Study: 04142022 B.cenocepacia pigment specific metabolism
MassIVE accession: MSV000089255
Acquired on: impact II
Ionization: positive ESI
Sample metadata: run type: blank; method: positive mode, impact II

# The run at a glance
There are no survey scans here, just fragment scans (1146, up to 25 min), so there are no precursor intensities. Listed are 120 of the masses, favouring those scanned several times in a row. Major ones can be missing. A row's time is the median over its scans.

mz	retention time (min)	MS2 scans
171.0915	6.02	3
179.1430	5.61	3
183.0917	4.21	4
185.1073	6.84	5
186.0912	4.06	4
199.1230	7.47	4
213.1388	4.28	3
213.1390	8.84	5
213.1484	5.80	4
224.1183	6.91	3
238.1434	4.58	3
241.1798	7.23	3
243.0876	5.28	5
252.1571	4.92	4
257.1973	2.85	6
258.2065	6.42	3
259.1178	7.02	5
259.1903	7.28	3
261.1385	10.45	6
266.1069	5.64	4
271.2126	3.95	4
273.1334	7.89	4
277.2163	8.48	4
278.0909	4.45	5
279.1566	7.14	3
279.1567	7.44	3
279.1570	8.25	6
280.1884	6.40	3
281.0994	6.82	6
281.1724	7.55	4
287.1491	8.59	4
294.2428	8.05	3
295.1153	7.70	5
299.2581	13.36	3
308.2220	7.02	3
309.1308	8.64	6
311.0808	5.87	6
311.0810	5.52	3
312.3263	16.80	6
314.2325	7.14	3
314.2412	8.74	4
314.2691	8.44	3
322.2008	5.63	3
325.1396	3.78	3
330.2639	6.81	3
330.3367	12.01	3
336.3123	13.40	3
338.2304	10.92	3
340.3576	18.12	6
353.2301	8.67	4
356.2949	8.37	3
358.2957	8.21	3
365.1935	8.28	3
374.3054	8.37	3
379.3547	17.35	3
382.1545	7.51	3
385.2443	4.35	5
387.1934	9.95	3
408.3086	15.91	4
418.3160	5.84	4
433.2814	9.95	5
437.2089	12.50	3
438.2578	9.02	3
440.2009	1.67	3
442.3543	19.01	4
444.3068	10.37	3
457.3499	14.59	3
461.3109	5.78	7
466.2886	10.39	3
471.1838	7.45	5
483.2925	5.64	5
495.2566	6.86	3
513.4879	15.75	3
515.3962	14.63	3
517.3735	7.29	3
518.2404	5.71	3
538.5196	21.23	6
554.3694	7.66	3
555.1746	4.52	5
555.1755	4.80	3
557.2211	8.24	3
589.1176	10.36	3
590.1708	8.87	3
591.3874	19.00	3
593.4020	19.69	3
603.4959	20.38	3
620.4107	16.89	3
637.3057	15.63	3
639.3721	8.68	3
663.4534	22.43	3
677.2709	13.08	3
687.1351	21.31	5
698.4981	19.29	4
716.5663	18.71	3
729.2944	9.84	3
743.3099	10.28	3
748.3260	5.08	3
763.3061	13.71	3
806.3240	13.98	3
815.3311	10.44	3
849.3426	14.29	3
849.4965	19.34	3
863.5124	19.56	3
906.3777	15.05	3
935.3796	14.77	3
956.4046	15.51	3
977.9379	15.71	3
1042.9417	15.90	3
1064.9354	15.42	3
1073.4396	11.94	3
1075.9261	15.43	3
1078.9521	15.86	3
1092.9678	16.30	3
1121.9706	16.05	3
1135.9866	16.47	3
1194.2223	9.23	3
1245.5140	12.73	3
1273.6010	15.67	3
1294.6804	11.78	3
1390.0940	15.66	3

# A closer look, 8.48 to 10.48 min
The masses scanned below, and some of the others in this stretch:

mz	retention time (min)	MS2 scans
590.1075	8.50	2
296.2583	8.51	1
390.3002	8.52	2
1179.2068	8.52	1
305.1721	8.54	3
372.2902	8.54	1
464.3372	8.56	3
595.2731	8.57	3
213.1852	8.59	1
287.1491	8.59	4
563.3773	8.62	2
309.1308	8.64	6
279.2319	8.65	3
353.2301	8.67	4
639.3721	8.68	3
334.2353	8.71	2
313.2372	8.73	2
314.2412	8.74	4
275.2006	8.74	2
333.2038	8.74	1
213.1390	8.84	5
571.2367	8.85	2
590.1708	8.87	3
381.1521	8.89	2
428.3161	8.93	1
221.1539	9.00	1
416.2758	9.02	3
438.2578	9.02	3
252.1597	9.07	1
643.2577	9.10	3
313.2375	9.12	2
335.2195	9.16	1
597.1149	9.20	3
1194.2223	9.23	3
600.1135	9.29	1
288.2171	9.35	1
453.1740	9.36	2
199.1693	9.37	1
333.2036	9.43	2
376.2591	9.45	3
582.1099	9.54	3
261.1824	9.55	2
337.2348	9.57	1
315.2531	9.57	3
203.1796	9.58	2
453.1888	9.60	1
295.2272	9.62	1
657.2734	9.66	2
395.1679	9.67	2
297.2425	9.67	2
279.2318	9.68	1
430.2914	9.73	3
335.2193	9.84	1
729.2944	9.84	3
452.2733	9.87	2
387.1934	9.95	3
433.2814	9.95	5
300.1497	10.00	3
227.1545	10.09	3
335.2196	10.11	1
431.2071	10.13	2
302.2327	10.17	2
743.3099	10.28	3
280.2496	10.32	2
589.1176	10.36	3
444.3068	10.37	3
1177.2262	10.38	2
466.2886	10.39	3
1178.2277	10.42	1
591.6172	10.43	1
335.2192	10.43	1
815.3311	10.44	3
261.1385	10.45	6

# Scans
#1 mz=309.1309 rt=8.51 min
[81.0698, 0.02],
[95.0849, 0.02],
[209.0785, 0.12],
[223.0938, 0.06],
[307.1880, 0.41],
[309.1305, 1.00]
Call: Ion C14H22NaO6+, likely [M+Na]+ of C14H22O6; structure open.

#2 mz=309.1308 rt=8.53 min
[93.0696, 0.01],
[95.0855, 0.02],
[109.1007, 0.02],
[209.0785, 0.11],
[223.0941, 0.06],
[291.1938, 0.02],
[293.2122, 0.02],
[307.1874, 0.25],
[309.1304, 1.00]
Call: Ion C14H22NaO6+, likely [M+Na]+ of C14H22O6; structure open.

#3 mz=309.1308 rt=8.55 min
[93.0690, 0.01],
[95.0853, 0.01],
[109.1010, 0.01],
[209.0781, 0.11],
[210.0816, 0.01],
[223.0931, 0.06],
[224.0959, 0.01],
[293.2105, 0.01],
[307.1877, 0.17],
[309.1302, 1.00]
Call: Ion C14H22NaO6+, likely [M+Na]+ of C14H22O6; structure open. Estimated probability 0.85.
Annotated peaks:
- m/z 309.1302 precursor
- m/z 223.0931 C10H16NaO4+ (C4H6O2 lost)
- m/z 209.0781 C9H14NaO4+
- m/z 109.1010 C8H13+
- m/z 95.0853 C7H11+
- m/z 93.0690 C7H9+

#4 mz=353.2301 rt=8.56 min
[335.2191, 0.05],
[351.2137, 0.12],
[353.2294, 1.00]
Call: Ion formula probably C18H34NaO5+. A better scan would help confirm this.

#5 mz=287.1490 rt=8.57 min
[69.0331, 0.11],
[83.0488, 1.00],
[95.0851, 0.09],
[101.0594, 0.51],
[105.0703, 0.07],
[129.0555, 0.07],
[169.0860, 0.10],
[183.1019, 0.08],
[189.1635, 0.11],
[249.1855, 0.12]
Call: Elutes with scan 1, and together they fit one molecule, C14H22O6, as [M+Na]+ there and [M+H]+ here. The ion is then C14H23O6+.
Annotated peaks:
- m/z 183.1019 C10H15O3+
- m/z 169.0860 C9H13O3+
- m/z 105.0703 C8H9+
- m/z 101.0594 C5H9O2+
- m/z 95.0851 C7H11+
- m/z 83.0488 C5H7O+
- m/z 69.0331 C4H5O+

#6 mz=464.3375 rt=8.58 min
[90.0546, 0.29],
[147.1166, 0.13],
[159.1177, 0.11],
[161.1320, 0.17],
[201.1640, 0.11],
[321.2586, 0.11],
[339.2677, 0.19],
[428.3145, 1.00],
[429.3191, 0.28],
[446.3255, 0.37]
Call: Ion C27H46NO5+, likely [M+H]+ of C27H45NO5; structure open. Estimated probability 0.97. Class: Steroids and steroid derivatives.
Annotated peaks:
- m/z 446.3255 C27H44NO4+ (H2O lost)
- m/z 428.3145 C27H42NO3+ (2 H2O lost)
- m/z 339.2677 C24H35O+
- m/z 201.1640 C15H21+
- m/z 161.1320 C12H17+
- m/z 147.1166 C11H15+
- m/z 90.0546 C3H8NO2+

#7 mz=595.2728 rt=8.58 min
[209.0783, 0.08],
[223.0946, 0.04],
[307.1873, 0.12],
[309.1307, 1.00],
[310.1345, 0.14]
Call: Appears at about the same time as scan 1, and together they fit one molecule, C14H22O6, as [M+Na]+ there and [2M+Na]+ here. So this ion is probably C28H44NaO12+.
Annotated peaks:
- m/z 309.1307 C14H22NaO6+
- m/z 307.1873 C16H28NaO4+
- m/z 223.0946 C10H16NaO4+
- m/z 209.0783 C9H14NaO4+

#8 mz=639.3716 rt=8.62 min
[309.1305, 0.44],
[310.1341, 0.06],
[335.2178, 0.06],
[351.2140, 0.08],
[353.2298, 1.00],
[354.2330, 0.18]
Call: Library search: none. Formula: undetermined.

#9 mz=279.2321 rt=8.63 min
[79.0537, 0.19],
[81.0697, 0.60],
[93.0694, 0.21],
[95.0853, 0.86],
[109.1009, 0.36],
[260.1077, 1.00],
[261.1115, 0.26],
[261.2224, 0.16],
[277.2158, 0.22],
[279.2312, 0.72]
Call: Composition C18H31O2+; not identified further. Estimated probability 1.00.
Annotated peaks:
- m/z 279.2312 precursor
- m/z 109.1009 C8H13+
- m/z 95.0853 C7H11+
- m/z 93.0694 C7H9+
- m/z 81.0697 C6H9+
- m/z 79.0537 C6H7+

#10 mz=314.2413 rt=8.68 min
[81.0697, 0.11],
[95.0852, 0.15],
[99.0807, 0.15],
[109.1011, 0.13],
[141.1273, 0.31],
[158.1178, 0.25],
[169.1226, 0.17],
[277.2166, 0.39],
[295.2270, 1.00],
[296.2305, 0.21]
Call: Ion formula probably C18H33O4+. What was isolated is the M+1 isotope of that ion. Estimated probability 0.64.

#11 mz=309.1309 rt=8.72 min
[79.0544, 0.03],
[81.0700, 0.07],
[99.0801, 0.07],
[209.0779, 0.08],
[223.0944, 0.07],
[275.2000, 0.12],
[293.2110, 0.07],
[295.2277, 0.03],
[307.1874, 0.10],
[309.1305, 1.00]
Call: Ion formula probably C14H22NaO6+. A better scan would help confirm this. Estimated probability 0.70.
Annotated peaks:
- m/z 309.1305 precursor
- m/z 223.0944 C10H16NaO4+ (C4H6O2 lost)
- m/z 209.0779 C9H14NaO4+
- m/z 99.0801 C6H11O+
- m/z 81.0700 C6H9+
- m/z 79.0544 C6H7+

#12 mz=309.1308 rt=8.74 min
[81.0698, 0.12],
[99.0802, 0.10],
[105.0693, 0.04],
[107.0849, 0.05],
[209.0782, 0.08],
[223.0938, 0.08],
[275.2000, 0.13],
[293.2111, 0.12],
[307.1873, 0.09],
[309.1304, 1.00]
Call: Ion formula probably C14H22NaO6+. A better scan would help confirm this. Estimated probability 0.69.
Annotated peaks:
- m/z 309.1304 precursor
- m/z 223.0938 C10H16NaO4+ (C4H6O2 lost)
- m/z 209.0782 C9H14NaO4+
- m/z 107.0849 C8H11+
- m/z 105.0693 C8H9+
- m/z 99.0802 C6H11O+
- m/z 81.0698 C6H9+

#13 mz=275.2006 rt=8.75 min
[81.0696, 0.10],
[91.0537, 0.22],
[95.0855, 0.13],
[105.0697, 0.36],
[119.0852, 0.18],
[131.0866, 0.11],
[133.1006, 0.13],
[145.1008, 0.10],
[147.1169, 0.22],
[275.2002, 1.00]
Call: Composition C18H27O2+; not identified further. Estimated probability 1.00. Class: Fatty Acyls.
Annotated peaks:
- m/z 275.2002 precursor
- m/z 147.1169 C11H15+
- m/z 145.1008 C11H13+
- m/z 133.1006 C10H13+
- m/z 119.0852 C9H11+
- m/z 105.0697 C8H9+
- m/z 95.0855 C7H11+
- m/z 91.0537 C7H7+
- m/z 81.0696 C6H9+

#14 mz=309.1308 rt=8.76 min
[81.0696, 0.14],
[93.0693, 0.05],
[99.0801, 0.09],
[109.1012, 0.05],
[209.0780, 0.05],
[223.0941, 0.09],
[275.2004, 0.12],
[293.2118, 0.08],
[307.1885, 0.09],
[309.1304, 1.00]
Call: Ion formula probably C14H22NaO6+. A better scan would help confirm this. Estimated probability 0.70.
Annotated peaks:
- m/z 309.1304 precursor
- m/z 223.0941 C10H16NaO4+ (C4H6O2 lost)
- m/z 209.0780 C9H14NaO4+
- m/z 109.1012 C8H13+
- m/z 99.0801 C6H11O+
- m/z 93.0693 C7H9+
- m/z 81.0696 C6H9+

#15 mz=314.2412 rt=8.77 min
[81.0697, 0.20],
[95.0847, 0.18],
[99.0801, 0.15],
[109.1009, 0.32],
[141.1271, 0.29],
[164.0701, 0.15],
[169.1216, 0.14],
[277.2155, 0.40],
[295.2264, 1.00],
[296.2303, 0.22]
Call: Ion formula probably C18H33O4+. What was isolated is the M+1 isotope of that ion. Estimated probability 0.57.

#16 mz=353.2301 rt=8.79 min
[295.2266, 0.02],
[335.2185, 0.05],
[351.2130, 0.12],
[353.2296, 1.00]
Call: Composition C18H34NaO5+; not identified further.

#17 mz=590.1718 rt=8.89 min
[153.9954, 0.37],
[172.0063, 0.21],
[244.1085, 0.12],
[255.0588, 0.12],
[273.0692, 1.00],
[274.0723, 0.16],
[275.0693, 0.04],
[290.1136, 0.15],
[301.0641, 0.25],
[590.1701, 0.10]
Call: Ion formula probably C29H28N5O7S+. Estimated probability 0.61.
Annotated peaks:
- m/z 590.1701 precursor
- m/z 290.1136 C14H16N3O4+
- m/z 255.0588 C14H11N2OS+
- m/z 244.1085 C13H14N3O2+
- m/z 172.0063 C6H6NO3S+
- m/z 153.9954 C6H4NO2S+

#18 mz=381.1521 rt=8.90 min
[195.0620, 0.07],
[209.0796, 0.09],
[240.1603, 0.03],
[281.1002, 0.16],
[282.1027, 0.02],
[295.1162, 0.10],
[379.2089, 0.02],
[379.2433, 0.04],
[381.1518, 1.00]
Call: Ion C17H26NaO8+, likely [M+Na]+ of C17H26O8; structure open.

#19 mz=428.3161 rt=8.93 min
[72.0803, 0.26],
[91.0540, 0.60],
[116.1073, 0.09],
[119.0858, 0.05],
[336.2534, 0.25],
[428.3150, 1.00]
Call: Composition C27H42NO3+; not identified further. Estimated probability 1.00. Class: Benzene and substituted derivatives.
Annotated peaks:
- m/z 428.3150 precursor
- m/z 336.2534 C20H34NO3+ (C7H8 lost)
- m/z 119.0858 C9H11+
- m/z 116.1073 C6H14NO+
- m/z 91.0540 C7H7+
- m/z 72.0803 C4H10N+

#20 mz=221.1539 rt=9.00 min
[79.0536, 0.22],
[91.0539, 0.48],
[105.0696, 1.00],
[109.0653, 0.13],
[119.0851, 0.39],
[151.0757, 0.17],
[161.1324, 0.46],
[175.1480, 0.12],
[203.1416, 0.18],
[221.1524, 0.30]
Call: Composition C14H21O2+; not identified further. Estimated probability 0.99.
Annotated peaks:
- m/z 221.1524 precursor
- m/z 175.1480 C13H19+ (CH2O2 lost)
- m/z 161.1324 C12H17+ (C2H4O2 lost)
- m/z 151.0757 C9H11O2+ (C5H10 lost)
- m/z 119.0851 C9H11+
- m/z 109.0653 C7H9O+
- m/z 105.0696 C8H9+
- m/z 91.0539 C7H7+
- m/z 79.0536 C6H7+

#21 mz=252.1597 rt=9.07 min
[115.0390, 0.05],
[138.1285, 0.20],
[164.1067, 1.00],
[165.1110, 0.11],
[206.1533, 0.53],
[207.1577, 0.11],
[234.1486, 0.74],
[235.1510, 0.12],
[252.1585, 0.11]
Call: Ion C14H22NO3+, likely [M+H]+ of C14H21NO3; structure open. Estimated probability 0.99.
Annotated peaks:
- m/z 252.1585 precursor
- m/z 234.1486 C14H20NO2+ (H2O lost)
- m/z 206.1533 C13H20NO+ (CH2O2 lost)
- m/z 164.1067 C10H14NO+ (C4H8O2 lost)
- m/z 138.1285 C9H16N+
- m/z 115.0390 C5H7O3+

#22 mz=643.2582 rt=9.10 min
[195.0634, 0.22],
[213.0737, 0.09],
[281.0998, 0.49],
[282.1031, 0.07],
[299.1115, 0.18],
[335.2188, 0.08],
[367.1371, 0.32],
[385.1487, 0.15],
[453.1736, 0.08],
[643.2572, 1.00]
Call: [M+Na]+ of C28H44O15, probably CC(O)CC(=O)OC(C)CC(=O)OC(C)CC(=O)OC(C)CC(=O)OC(C)CC(=O)OC(C)CC(=O)OC(C)CC(=O)O. Estimated probability 0.80. Class: Carboxylic acids and derivatives.
Annotated peaks:
- m/z 643.2572 precursor
- m/z 385.1487 C18H25O9+
- m/z 367.1371 C18H23O8+
- m/z 335.2188 C18H32NaO4+
- m/z 299.1115 C14H19O7+
- m/z 281.0998 C12H18NaO6+
- m/z 213.0737 C8H14NaO5+
- m/z 195.0634 C8H12NaO4+
Structure candidates for C28H44O15 [M+Na]+, most likely first:
- CC(O)CC(=O)OC(C)CC(=O)OC(C)CC(=O)OC(C)CC(=O)OC(C)CC(=O)OC(C)CC(=O)OC(C)CC(=O)O 0.80
- something else 0.20

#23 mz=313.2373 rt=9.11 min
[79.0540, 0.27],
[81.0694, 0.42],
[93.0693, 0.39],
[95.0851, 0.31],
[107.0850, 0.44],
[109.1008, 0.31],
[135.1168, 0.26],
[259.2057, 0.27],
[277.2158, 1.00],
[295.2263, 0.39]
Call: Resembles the [M+H-H2O]+ spectrum of FA 18:2;O3 (m/z 311.2217); the precursor differs by +H2. That gives C18H33O4+. Most simply two more hydrogens (a reduced form), position undetermined. The formula is firmer than the structure.
Annotated peaks:
- m/z 295.2263 C18H31O3+ (H2O lost)
- m/z 277.2158 C18H29O2+ (2 H2O lost)
- m/z 259.2057 C18H27O+ (3 H2O lost)
- m/z 135.1168 C10H15+
- m/z 109.1008 C8H13+
- m/z 107.0850 C8H11+
- m/z 95.0851 C7H11+
- m/z 93.0693 C7H9+
- m/z 81.0694 C6H9+
- m/z 79.0540 C6H7+

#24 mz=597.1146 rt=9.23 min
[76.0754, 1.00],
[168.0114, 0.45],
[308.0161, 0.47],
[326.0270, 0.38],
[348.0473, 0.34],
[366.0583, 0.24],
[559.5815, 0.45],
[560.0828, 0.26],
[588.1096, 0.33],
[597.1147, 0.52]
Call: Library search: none. Formula: undetermined. Fragments with one fitting formula: 76.0754 C3H10NO+.

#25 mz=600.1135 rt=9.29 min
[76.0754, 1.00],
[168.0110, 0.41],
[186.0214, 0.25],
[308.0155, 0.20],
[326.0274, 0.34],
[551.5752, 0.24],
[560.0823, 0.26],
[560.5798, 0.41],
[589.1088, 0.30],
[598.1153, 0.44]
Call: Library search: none. Formula: undetermined. Fragments with one fitting formula: 76.0754 C3H10NO+.

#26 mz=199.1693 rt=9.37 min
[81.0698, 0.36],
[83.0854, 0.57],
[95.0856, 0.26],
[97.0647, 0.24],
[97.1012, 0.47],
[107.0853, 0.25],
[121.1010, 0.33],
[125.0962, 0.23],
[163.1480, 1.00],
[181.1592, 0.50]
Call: [M+H]+ of C12H22O2, probably 5-Dodecanolide, CCCCCCCC1CCCC(=O)O1. Estimated probability 0.71. Class: Lactones.
Annotated peaks:
- m/z 181.1592 C12H21O+ (H2O lost)
- m/z 163.1480 C12H19+ (2 H2O lost)
- m/z 125.0962 C8H13O+ (C4H10O lost)
- m/z 121.1010 C9H13+
- m/z 107.0853 C8H11+
- m/z 97.1012 C7H13+
- m/z 97.0647 C6H9O+
- m/z 95.0856 C7H11+
- m/z 83.0854 C6H11+
- m/z 81.0698 C6H9+
Structure candidates for C12H22O2 [M+H]+, most likely first:
- 5-Dodecanolide, CCCCCCCC1CCCC(=O)O1 0.71
- gamma-Dodecalactone, CCCCCCCCC1CCC(=O)O1 0.05
- 7-Hexyloxepan-2-one, CCCCCCC1CCCCC(=O)O1 0.05
- something else 0.19

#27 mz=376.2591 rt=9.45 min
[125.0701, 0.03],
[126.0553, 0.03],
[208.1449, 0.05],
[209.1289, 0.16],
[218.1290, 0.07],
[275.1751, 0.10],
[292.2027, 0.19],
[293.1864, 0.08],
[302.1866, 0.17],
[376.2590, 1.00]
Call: [M+H]+ of C21H33N3O3, probably CC(C)(C)C(=O)Nc1cc(NC(=O)C(C)(C)C)cc(NC(=O)C(C)(C)C)c1. Estimated probability 0.71.
Annotated peaks:
- m/z 376.2590 precursor
- m/z 302.1866 C17H24N3O2+ (C4H10O lost)
- m/z 293.1864 C16H25N2O3+ (C5H9N lost)
- m/z 292.2027 C18H28O3+•
- m/z 275.1751 C16H23N2O2+
- m/z 218.1290 C12H16N3O+
- m/z 209.1289 C11H17N2O2+
- m/z 208.1449 C11H18N3O+
- m/z 126.0553 C6H8NO2+
- m/z 125.0701 C6H9N2O+
Structure candidates for C21H33N3O3 [M+H]+, most likely first:
- CC(C)(C)C(=O)Nc1cc(NC(=O)C(C)(C)C)cc(NC(=O)C(C)(C)C)c1 0.71
- something else 0.29

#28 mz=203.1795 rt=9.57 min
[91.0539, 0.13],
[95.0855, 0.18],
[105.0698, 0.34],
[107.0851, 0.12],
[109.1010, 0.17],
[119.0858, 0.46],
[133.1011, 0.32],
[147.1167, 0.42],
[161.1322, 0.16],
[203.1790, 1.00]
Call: Composition C15H23+; not identified further. Estimated probability 1.00.
Annotated peaks:
- m/z 203.1790 precursor
- m/z 161.1322 C12H17+ (C3H6 lost)
- m/z 147.1167 C11H15+ (C4H8 lost)
- m/z 133.1011 C10H13+ (C5H10 lost)
- m/z 119.0858 C9H11+ (C6H12 lost)
- m/z 109.1010 C8H13+ (C7H10 lost)
- m/z 107.0851 C8H11+ (C7H12 lost)
- m/z 105.0698 C8H9+ (C7H14 lost)
- m/z 95.0855 C7H11+
- m/z 91.0539 C7H7+

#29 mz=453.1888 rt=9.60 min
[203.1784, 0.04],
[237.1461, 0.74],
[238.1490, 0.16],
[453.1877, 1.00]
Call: Ion C24H30NaO7+, likely [M+Na]+ of C24H30O7; structure open. This ion alone may not settle the call. Estimated probability 0.77.
Annotated peaks:
- m/z 453.1877 precursor
- m/z 237.1461 C12H22NaO3+
- m/z 203.1784 C15H23+

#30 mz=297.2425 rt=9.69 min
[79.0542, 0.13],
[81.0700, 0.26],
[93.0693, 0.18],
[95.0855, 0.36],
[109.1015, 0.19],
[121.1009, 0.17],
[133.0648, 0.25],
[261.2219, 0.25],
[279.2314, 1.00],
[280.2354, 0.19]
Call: Composition C18H33O3+; not identified further. Estimated probability 1.00.
Annotated peaks:
- m/z 279.2314 C18H31O2+ (H2O lost)
- m/z 133.0648 C9H9O+
- m/z 121.1009 C9H13+
- m/z 109.1015 C8H13+
- m/z 95.0855 C7H11+
- m/z 93.0693 C7H9+
- m/z 81.0700 C6H9+
- m/z 79.0542 C6H7+

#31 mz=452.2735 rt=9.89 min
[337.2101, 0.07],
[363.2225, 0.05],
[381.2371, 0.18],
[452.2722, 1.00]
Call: Ion C21H39N3NaO6+, likely [M+Na]+ of C21H39N3O6; structure open. Estimated probability 0.97.
Annotated peaks:
- m/z 452.2722 precursor
- m/z 381.2371 C20H33N2O5+
- m/z 337.2101 C16H30N2NaO4+

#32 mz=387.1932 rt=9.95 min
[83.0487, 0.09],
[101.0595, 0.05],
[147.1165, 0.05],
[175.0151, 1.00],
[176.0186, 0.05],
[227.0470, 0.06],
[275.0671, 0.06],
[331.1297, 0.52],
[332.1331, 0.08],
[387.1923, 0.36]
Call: Ion formula probably C21H27N2O5+.

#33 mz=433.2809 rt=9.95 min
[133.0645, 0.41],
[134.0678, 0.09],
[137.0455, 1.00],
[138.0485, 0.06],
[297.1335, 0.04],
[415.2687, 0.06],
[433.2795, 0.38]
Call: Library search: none. Tentative formulas, best first: C23H37N4O4+ 0.83. If right, neutral C23H36N4O4, [M+H]+. If C23H37N4O4+: peaks explained: 415.2687 C23H35N4O3+, 137.0455 C5H5N4O+, 133.0645 C9H9O+.

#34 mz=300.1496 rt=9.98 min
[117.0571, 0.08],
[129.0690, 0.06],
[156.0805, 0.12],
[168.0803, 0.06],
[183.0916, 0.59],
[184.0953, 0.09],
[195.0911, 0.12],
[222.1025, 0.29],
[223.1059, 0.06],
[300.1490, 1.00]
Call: Ion C20H18N3+, likely [M+H]+ of C20H17N3; structure open. Estimated probability 0.99. Class: Indoles and derivatives.
Annotated peaks:
- m/z 300.1490 precursor
- m/z 222.1025 C14H12N3+ (C6H6 lost)
- m/z 195.0911 C13H11N2+
- m/z 183.0916 C12H11N2+
- m/z 168.0803 C12H10N+
- m/z 156.0805 C11H10N+
- m/z 129.0690 C10H9+
- m/z 117.0571 C8H7N+•
Structure candidates for C20H17N3 [M+H]+, most likely first:
- c1ccc(Cc2cnc(Cc3c[nH]c4ccccc34)cn2)cc1 (in silico) 0.22
- something else 0.78

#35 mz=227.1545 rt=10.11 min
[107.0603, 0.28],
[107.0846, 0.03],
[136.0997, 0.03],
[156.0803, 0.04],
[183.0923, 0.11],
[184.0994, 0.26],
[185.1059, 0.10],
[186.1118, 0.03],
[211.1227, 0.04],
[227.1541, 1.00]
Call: [M+H]+ of C15H18N2, probably N-Isopropyl-N-phenyl-p-phenylenediamine, CC(C)Nc1ccc(Nc2ccccc2)cc1. Estimated probability 0.88. Class: Organonitrogen compounds.
Annotated peaks:
- m/z 227.1541 precursor
- m/z 211.1227 C14H15N2+ (CH4 lost)
- m/z 184.0994 C12H12N2+•
- m/z 183.0923 C12H11N2+ (C3H8 lost)
- m/z 156.0803 C11H10N+ (C4H9N lost)
- m/z 107.0846 C8H11+
- m/z 107.0603 C6H7N2+
Structure candidates for C15H18N2 [M+H]+, most likely first:
- N-Isopropyl-N-phenyl-p-phenylenediamine, CC(C)Nc1ccc(Nc2ccccc2)cc1 0.88
- something else 0.12

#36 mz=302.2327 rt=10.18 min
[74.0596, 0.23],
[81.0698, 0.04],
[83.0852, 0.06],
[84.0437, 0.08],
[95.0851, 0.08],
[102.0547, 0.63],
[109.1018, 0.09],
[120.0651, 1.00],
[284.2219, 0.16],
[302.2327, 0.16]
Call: Ion C16H32NO4+, likely [M+H]+ of C16H31NO4; structure open. Estimated probability 0.99. Class: Carboxylic acids and derivatives.
Annotated peaks:
- m/z 302.2327 precursor
- m/z 284.2219 C16H30NO3+ (H2O lost)
- m/z 120.0651 C4H10NO3+
- m/z 109.1018 C8H13+
- m/z 102.0547 C4H8NO2+
- m/z 95.0851 C7H11+
- m/z 84.0437 C4H6NO+
- m/z 83.0852 C6H11+
- m/z 81.0698 C6H9+
- m/z 74.0596 C3H8NO+
Structure candidates for C16H31NO4 [M+H]+, most likely first:
- Thr-C12:0, CCCCCCCCCCCC(=O)NC(C(=O)O)C(C)O 0.21
- something else 0.79

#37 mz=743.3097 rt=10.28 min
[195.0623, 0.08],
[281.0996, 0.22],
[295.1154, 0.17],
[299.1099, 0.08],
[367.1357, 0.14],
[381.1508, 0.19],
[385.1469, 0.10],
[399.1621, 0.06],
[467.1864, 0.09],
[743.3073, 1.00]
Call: Ion C33H52NaO17+, likely [M+Na]+ of C33H52O17; structure open. Estimated probability 0.99. Class: Carboxylic acids and derivatives.
Annotated peaks:
- m/z 743.3073 precursor
- m/z 467.1864 C21H32NaO10+
- m/z 399.1621 C17H28NaO9+
- m/z 385.1469 C16H26NaO9+
- m/z 381.1508 C17H26NaO8+
- m/z 367.1357 C16H24NaO8+
- m/z 299.1099 C12H20NaO7+
- m/z 295.1154 C13H20NaO6+
- m/z 281.0996 C12H18NaO6+
- m/z 195.0623 C8H12NaO4+
Structure candidates for C33H52O17 [M+Na]+, most likely first:
- COC(=O)CC(C)OC(=O)CC(C)OC(=O)CC(C)OC(=O)CC(C)OC(=O)CC(C)OC(=O)CC(C)OC(=O)CC(C)OC(=O)CC(C)O (in silico) 0.16
- something else 0.84

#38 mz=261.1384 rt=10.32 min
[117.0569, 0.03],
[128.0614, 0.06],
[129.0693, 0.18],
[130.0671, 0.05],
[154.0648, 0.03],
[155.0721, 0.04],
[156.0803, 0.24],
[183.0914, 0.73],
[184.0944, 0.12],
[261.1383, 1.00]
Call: Tentatively 2,5-dibenzylpyrazine, c1ccc(Cc2cnc(Cc3ccccc3)cn2)cc1 or a related isomer (C18H16N2, [M+H]+). Estimated probability 0.58.
Annotated peaks:
- m/z 261.1383 precursor
- m/z 183.0914 C12H11N2+ (C6H6 lost)
- m/z 156.0803 C11H10N+
- m/z 154.0648 C11H8N+
- m/z 129.0693 C10H9+
Structure candidates for C18H16N2 [M+H]+, most likely first:
- 2,5-dibenzylpyrazine, c1ccc(Cc2cnc(Cc3ccccc3)cn2)cc1 0.37
- 4,6-dibenzylpyrimidine, c1ccc(Cc2cc(Cc3ccccc3)ncn2)cc1 0.04
- something else 0.59

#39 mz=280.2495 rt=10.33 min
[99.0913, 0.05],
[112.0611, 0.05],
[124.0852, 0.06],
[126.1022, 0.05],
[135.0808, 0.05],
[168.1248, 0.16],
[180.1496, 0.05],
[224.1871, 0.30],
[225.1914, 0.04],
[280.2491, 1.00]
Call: Ion C15H30N5+, likely [M+H]+ of C15H29N5; structure open. Estimated probability 0.98. Class: Organonitrogen compounds.
Annotated peaks:
- m/z 280.2491 precursor
- m/z 224.1871 C11H22N5+ (C4H8 lost)
- m/z 180.1496 C10H18N3+
- m/z 168.1248 C7H14N5+
- m/z 126.1022 C6H12N3+
- m/z 99.0913 C5H11N2+

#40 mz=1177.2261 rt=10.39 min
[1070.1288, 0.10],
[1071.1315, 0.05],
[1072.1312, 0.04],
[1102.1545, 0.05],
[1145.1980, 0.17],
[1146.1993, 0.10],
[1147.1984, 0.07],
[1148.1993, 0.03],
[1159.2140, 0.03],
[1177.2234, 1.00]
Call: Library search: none. Formula: undetermined. Losses from the precursor: H2O to 1159.2140, CH4O to 1145.1980.

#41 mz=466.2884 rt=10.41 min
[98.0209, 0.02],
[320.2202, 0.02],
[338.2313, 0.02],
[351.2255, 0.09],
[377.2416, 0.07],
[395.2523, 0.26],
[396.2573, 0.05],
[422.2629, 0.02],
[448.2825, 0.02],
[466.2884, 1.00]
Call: Ion C22H41N3NaO6+, likely [M+Na]+ of C22H41N3O6; structure open. Estimated probability 0.94.
Annotated peaks:
- m/z 466.2884 precursor
- m/z 351.2255 C17H32N2NaO4+
- m/z 338.2313 C19H32NO4+
- m/z 320.2202 C17H31NNaO3+
- m/z 98.0209 C2H5NNaO2+

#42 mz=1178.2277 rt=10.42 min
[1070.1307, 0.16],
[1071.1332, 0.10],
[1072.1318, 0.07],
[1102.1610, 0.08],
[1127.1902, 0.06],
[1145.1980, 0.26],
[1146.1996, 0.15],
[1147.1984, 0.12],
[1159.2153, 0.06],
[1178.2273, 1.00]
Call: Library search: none. Formula: undetermined. Losses from the precursor: CH4O to 1146.1996.

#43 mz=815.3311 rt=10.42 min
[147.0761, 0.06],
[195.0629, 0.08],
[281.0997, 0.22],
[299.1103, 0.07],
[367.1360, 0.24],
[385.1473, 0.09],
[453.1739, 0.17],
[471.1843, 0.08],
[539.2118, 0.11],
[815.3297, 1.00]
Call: [M+Na]+ of C36H56O19, probably CC(O)CC(=O)OC(C)CC(=O)OC(C)CC(=O)OC(C)CC(=O)OC(C)CC(=O)OC(C)CC(=O)OC(C)CC(=O)OC(C)CC(=O)OC(C)CC(=O)O. Estimated probability 0.77. Class: Carboxylic acids and derivatives.
Annotated peaks:
- m/z 815.3297 precursor
- m/z 539.2118 C26H35O12+
- m/z 385.1473 C16H26NaO9+
- m/z 367.1360 C16H24NaO8+
- m/z 299.1103 C12H20NaO7+
- m/z 281.0997 C12H18NaO6+
- m/z 195.0629 C8H12NaO4+
Structure candidates for C36H56O19 [M+Na]+, most likely first:
- CC(O)CC(=O)OC(C)CC(=O)OC(C)CC(=O)OC(C)CC(=O)OC(C)CC(=O)OC(C)CC(=O)OC(C)CC(=O)OC(C)CC(=O)OC(C)CC(=O)O 0.77
- something else 0.23

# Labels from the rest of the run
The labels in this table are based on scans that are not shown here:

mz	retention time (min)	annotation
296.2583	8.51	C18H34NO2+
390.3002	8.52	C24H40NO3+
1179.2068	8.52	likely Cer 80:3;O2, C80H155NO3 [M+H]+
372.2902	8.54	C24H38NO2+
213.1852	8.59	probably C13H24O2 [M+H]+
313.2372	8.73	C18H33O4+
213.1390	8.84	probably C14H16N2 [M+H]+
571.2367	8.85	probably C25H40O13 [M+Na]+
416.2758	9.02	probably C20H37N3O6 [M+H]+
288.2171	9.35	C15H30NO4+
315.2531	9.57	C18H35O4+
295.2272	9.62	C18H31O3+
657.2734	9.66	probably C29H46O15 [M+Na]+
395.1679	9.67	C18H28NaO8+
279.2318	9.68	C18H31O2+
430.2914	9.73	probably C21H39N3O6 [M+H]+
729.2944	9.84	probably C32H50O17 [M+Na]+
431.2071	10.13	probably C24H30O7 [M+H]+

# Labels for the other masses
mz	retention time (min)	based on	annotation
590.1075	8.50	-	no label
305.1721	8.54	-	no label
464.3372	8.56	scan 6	probably C27H45NO5 [M+H]+
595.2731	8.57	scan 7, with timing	probably [2M+Na]+ of the molecule that gives 309.1308 (C14H22O6)
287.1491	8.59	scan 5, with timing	probably [M+H]+ of the molecule that gives 309.1308 (C14H22O6)
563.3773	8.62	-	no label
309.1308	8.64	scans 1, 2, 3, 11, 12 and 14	probably C14H22O6 [M+Na]+
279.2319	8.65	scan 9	C18H31O2+
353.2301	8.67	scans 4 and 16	tentatively C18H34NaO5+
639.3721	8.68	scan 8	no label
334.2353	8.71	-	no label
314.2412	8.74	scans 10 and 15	perhaps an isotope peak of C18H33O4+
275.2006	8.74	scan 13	C18H27O2+
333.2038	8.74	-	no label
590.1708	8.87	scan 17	tentatively C29H28N5O7S+
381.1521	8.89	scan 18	probably C17H26O8 [M+Na]+
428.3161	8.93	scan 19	C27H42NO3+
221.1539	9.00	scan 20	C14H21O2+
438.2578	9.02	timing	probably [M+Na]+ of the molecule that gives 416.2758 (C20H37N3O6)
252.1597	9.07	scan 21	probably C14H21NO3 [M+H]+
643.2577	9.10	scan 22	likely CC(O)CC(=O)OC(C)CC(=O)OC(C)CC(=O)OC(C)CC(=O)OC(C)CC(=O)OC(C)CC(=O)OC(C)CC(=O)O, C28H44O15 [M+Na]+, usually a lab contaminant
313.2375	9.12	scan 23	C18H33O4+
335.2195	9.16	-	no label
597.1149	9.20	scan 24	no label
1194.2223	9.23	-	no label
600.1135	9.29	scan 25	no label
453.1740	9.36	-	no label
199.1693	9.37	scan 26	likely 5-Dodecanolide, C12H22O2 [M+H]+
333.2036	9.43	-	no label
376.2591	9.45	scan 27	likely CC(C)(C)C(=O)Nc1cc(NC(=O)C(C)(C)C)cc(NC(=O)C(C)(C)C)c1, C21H33N3O3 [M+H]+, usually a lab contaminant
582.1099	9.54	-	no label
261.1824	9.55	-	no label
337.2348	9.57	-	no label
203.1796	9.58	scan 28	C15H23+
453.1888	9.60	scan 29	probably C24H30O7 [M+Na]+
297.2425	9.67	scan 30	C18H33O3+
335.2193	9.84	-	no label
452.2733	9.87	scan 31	probably C21H39N3O6 [M+Na]+
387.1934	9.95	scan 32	tentatively C21H27N2O5+
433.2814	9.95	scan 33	no label
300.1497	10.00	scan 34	probably C20H17N3 [M+H]+
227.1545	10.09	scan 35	likely N-Isopropyl-N-phenyl-p-phenylenediamine, C15H18N2 [M+H]+, usually a lab contaminant
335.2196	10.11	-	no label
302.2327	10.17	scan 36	probably C16H31NO4 [M+H]+
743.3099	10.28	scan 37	probably C33H52O17 [M+Na]+
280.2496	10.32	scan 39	probably C15H29N5 [M+H]+
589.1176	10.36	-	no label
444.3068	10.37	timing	probably [M+H]+ of the molecule that gives 466.2886 (C22H41N3O6)
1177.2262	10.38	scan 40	no label
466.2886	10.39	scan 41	probably C22H41N3O6 [M+Na]+
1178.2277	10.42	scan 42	no label
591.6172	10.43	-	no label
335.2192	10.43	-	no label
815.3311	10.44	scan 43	likely CC(O)CC(=O)OC(C)CC(=O)OC(C)CC(=O)OC(C)CC(=O)OC(C)CC(=O)OC(C)CC(=O)OC(C)CC(=O)OC(C)CC(=O)OC(C)CC(=O)O, C36H56O19 [M+Na]+, usually a lab contaminant
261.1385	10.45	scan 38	tentatively 2,5-dibenzylpyrazine or an isomer, C18H16N2 [M+H]+

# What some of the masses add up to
- At 8.64 min, 3 masses probably come from one molecule, C14H22O6: 309.1308 [M+Na]+, 287.1491 [M+H]+ and 595.2731 [2M+Na]+.
- At 9.02 min, 2 masses probably come from one molecule, C20H37N3O6: 416.2758 [M+H]+ and 438.2578 [M+Na]+.
- At 10.39 min, 2 masses probably come from one molecule, C22H41N3O6: 466.2886 [M+Na]+ and 444.3068 [M+H]+.